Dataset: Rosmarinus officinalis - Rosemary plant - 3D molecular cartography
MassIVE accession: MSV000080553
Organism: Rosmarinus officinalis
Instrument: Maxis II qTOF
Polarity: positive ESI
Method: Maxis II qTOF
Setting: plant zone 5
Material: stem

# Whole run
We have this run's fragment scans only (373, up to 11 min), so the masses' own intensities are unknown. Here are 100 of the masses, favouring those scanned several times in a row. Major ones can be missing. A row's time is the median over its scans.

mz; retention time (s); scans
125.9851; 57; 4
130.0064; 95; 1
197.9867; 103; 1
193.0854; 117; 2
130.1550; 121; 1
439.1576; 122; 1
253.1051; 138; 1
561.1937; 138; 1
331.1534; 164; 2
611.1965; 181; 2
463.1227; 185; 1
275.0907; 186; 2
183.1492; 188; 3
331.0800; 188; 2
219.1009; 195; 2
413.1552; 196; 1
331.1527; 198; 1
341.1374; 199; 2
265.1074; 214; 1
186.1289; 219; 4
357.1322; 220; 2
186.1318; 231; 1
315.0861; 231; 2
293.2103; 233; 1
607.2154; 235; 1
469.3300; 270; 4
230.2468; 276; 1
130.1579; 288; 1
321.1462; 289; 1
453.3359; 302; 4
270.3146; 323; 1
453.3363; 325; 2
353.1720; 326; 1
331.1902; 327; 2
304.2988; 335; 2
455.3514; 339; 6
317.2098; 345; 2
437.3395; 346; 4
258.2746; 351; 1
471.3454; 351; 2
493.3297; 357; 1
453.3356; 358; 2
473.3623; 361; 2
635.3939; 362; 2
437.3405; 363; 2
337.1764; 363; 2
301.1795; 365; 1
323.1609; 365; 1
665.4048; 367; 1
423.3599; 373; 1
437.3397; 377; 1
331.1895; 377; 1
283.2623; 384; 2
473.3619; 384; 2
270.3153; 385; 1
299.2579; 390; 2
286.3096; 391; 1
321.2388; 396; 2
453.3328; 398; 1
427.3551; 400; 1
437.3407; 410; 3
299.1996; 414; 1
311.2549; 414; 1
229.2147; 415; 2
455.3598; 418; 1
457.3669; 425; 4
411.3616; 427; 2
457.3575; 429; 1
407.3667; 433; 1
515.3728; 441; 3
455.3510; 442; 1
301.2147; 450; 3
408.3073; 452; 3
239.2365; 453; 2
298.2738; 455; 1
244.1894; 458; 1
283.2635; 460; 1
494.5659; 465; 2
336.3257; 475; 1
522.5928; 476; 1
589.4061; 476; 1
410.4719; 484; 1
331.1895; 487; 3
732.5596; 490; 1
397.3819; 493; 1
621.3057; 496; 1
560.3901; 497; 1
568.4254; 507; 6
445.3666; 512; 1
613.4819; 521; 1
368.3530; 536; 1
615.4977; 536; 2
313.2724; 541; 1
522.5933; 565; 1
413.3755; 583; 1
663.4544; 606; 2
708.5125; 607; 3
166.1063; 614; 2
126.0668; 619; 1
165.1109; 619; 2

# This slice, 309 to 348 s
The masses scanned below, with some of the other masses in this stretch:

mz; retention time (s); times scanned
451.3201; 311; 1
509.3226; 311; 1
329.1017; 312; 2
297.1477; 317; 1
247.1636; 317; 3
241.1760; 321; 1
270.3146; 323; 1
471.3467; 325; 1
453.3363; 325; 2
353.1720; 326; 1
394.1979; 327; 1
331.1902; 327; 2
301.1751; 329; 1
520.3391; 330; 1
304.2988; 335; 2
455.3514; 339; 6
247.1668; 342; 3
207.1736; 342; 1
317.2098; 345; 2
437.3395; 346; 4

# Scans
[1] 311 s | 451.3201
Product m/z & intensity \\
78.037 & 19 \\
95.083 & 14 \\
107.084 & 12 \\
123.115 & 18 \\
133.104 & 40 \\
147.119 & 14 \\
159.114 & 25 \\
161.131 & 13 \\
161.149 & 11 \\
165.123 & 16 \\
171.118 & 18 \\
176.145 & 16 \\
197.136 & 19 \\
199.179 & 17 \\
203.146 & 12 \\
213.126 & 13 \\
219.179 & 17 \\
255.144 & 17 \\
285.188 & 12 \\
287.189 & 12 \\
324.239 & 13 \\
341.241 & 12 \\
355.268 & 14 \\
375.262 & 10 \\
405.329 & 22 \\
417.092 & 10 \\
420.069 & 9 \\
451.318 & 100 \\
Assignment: The ion is C30H43O3+. This scan alone may not settle the call. Much of the strong signal is not assigned to this ion.

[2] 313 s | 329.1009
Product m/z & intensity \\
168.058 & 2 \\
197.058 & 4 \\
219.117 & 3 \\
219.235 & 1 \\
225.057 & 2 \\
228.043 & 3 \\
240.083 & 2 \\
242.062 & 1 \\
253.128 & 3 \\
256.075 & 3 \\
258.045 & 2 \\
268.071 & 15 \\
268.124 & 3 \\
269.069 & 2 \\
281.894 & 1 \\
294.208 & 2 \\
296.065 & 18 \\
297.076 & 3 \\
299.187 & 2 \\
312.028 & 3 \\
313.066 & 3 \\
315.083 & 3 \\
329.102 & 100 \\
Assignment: Precursor loses C5H8O4 to 197.058. Best ion formula, uncertain: C18H17O6+.

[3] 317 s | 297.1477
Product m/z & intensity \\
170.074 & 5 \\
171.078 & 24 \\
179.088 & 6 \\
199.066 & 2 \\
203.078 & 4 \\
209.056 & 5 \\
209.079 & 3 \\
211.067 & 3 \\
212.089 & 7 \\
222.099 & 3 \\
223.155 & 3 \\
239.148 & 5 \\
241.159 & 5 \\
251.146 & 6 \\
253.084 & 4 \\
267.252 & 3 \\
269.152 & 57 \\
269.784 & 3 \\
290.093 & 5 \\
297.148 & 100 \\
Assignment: Precursor loses CO to 269.152. Best ion formula, uncertain: C19H21O3+.

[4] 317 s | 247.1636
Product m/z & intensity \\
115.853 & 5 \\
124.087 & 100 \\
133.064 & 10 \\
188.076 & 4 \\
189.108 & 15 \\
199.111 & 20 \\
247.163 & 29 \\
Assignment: The ion at 124.087 would be the monomer if this is a proton-bound dimer. Ranked ion formulas (unconfirmed): C11H23N2O4+ 0.10.

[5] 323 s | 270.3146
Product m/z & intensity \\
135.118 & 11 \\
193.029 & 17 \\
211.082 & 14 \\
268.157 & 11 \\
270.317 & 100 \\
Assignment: Best ion formula, uncertain: C18H40N+.

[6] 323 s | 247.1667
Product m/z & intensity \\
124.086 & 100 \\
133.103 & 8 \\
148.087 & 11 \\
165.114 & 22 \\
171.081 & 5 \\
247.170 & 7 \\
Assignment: Best ion formula, uncertain: C12H19N6+.

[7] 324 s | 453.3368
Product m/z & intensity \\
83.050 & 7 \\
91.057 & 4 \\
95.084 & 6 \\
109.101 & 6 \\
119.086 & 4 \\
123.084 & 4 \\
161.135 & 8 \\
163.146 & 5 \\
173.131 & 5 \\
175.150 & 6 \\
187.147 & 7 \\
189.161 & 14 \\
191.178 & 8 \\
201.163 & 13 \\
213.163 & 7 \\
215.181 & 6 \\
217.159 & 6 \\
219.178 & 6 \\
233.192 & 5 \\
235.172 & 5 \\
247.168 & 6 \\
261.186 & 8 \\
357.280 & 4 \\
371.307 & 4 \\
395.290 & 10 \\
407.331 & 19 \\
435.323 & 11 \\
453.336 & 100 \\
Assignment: Precursor loses CH2O2 to 407.331. [M+H-H2O]+ of C30H46O4; best candidate, uncertain: C=C(C)C1CCC2(C(=O)O)CCC3(C)C(CCC4C5(C)CCC(=O)C(C)(C)C5C(O)CC43C)C12.
Chance of each structure:
  C=C(C)C1CCC2(C(=O)O)CCC3(C)C(CCC4C5(C)CCC(=O)C(C)(C)C5C(O)CC43C)C12 as [M+H-H2O]+: 52%
  Zizyberanalic acid, C=C(C)C1CCC2(C(=O)O)CCC3(C)C(CCC4C5(C)C(C=O)C(O)C(C)(C)C5CCC43C)C12 as [M+H-H2O]+: 10%
  C=C(C)C1CCC2(C(=O)O)CCC3(C)C(CCC4C5(C)CCC(=O)C(C)(CO)C5CCC43C)C12 as [M+H-H2O]+: 9%
  CC1CCC23CCC4(C)C5(C)CCC6C(C)(C)C(=O)CCC6(C)C5C=CC4(OC2=O)C3C1C as [M+H]+: 4%
  other: 25%

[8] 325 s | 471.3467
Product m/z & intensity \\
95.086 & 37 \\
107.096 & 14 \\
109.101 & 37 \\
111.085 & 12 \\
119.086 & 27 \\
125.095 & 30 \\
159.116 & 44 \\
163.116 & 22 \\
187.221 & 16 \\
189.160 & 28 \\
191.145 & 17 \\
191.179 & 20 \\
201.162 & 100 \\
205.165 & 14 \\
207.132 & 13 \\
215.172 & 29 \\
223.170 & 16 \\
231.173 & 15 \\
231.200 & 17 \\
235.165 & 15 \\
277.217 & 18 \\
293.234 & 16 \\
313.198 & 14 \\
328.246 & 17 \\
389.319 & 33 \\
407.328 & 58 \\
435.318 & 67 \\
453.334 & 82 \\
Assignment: Precursor loses H2O to 453.334, CH2O2 + H2O to 407.328. The ion is C30H47O4+.

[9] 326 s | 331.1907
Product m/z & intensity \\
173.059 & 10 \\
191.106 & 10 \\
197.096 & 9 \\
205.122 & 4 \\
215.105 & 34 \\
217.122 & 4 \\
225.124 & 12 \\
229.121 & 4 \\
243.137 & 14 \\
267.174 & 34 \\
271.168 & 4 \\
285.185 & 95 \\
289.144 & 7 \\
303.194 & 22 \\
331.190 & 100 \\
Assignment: [M+H]+ of carnosol (C20H26O4); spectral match. CC(C)c1cc2c(c(O)c1O)C13CCCC(C)(C)C1CC2OC3=O

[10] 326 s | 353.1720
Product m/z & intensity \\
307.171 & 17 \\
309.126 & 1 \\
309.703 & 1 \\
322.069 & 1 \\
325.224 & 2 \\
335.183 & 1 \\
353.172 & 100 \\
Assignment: Appears at about the same time as scan 9, and together they fit one molecule, C20H26O4, as [M+H]+ there and [M+Na]+ here. So this ion is probably C20H26NaO4+.

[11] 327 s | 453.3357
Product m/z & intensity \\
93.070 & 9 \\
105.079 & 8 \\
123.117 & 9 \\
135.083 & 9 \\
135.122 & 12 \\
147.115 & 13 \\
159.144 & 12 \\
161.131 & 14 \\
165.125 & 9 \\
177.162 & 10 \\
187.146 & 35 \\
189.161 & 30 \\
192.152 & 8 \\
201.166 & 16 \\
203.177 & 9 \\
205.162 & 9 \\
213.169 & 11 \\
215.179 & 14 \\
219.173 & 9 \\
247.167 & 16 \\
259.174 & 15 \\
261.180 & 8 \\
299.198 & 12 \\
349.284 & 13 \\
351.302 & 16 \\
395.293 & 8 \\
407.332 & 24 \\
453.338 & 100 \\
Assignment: Precursor loses CH2O2 to 407.332. The ion is C30H45O3+.

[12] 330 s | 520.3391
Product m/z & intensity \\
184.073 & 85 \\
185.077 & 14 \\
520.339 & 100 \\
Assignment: Probably LPC 18:2, C26H50NO7P, as [M+H]+.

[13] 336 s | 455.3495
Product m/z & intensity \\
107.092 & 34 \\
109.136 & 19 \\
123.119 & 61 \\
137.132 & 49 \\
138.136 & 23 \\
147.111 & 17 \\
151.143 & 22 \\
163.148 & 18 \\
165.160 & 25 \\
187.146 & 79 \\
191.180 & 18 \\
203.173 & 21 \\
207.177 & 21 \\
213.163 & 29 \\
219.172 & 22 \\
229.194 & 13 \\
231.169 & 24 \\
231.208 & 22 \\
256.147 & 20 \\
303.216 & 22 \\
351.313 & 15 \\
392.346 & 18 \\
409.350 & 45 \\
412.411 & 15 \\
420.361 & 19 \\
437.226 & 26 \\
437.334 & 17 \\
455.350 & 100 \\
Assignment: Best ion formula, uncertain: C30H47O3+.

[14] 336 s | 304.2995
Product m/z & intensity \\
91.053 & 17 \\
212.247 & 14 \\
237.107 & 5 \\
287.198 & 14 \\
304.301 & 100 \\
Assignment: Best ion formula, uncertain: C21H38N+.

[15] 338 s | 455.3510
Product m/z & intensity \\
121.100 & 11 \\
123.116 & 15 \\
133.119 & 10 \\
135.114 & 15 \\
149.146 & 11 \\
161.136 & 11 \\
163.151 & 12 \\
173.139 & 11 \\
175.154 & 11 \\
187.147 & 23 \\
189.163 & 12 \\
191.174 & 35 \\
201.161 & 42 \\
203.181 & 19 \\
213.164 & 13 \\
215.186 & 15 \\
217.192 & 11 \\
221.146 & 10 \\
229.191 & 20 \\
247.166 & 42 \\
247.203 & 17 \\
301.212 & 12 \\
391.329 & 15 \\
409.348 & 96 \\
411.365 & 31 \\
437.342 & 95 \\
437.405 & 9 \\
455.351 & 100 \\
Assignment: Precursor loses H2O to 437.342. The ion is C30H47O3+.

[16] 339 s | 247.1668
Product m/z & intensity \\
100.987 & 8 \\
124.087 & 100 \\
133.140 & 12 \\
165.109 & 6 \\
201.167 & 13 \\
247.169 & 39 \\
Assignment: Best ion formula, uncertain: C12H19N6+. This scan alone may not settle the call.

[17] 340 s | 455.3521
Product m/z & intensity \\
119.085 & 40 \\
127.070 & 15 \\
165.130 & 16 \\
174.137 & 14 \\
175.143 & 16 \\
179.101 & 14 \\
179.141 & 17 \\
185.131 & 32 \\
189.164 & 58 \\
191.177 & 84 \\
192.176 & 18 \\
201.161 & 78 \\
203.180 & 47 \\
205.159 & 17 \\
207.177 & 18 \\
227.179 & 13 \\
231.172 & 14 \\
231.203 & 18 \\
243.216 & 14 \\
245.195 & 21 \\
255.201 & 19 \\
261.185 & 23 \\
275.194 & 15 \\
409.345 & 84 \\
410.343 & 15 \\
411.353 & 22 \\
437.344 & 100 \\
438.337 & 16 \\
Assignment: Precursor loses CH2O2 to 409.345. The ion is C30H47O3+.

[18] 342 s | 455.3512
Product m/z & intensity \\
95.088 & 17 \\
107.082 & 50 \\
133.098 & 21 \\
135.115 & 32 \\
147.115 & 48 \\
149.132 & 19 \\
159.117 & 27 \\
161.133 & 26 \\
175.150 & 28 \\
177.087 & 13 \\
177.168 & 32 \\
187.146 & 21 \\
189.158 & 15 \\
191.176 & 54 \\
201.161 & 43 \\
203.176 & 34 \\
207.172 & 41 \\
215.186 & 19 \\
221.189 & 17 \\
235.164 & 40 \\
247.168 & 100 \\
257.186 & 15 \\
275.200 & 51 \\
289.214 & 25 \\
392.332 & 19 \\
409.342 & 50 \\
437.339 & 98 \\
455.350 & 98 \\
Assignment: Precursor loses H2O to 437.339. The ion is C30H47O3+.

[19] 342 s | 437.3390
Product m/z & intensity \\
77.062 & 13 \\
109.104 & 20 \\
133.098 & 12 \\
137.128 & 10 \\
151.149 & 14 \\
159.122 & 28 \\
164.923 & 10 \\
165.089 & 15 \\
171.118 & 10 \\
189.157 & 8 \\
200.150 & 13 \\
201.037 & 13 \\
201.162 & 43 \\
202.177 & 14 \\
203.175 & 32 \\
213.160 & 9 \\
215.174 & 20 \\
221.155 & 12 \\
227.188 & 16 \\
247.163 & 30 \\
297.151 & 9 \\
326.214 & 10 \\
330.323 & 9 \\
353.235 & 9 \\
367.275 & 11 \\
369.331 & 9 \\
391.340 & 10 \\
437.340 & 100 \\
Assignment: The ion is C30H45O2+. This scan alone may not settle the call. Much of the strong signal is not assigned to this ion.

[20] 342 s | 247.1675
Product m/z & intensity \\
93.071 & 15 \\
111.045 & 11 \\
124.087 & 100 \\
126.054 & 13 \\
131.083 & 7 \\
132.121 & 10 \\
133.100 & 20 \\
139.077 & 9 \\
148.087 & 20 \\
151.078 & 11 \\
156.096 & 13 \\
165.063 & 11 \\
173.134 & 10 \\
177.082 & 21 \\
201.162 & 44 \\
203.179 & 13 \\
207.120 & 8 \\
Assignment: Precursor loses CH2O2 to 201.162. Best ion formula, uncertain: C16H23O2+. This scan alone may not settle the call.

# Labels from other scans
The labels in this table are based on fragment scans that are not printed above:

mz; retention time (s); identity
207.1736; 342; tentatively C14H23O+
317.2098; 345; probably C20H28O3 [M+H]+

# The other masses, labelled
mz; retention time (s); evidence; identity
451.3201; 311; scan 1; probably C30H43O3+ (the spectrum may be mixed)
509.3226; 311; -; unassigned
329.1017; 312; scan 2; tentatively C18H17O6+
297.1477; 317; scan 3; tentatively C19H21O3+
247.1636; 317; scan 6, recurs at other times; tentatively C12H19N6+ (perhaps background, or a peak's tail)
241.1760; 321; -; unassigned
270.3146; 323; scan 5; tentatively C18H40N+
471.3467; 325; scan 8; probably C30H47O4+
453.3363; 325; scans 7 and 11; tentatively C=C(C)C1CCC2(C(=O)O)CCC3(C)C(CCC4C5(C)CCC(=O)C(C)(C)C5C(O)CC43C)C12, C30H46O4 [M+H-H2O]+
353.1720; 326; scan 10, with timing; probably [M+Na]+ of the molecule that gives 331.1902 (putatively carnosol)
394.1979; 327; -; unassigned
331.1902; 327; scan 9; putatively carnosol, C20H26O4 [M+H]+
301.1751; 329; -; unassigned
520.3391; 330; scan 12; likely LPC 18:2, C26H50NO7P [M+H]+
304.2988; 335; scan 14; tentatively C21H38N+
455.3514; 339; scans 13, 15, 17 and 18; tentatively C30H47O3+
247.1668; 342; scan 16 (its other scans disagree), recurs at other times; tentatively C12H19N6+ (perhaps background, or a peak's tail)
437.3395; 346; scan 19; probably C30H45O2+ (the spectrum may be mixed)

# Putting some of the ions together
- At 327 s, 2 masses probably come from one molecule, putatively carnosol (C20H26O4): 331.1902 [M+H]+ and 353.1720 [M+Na]+.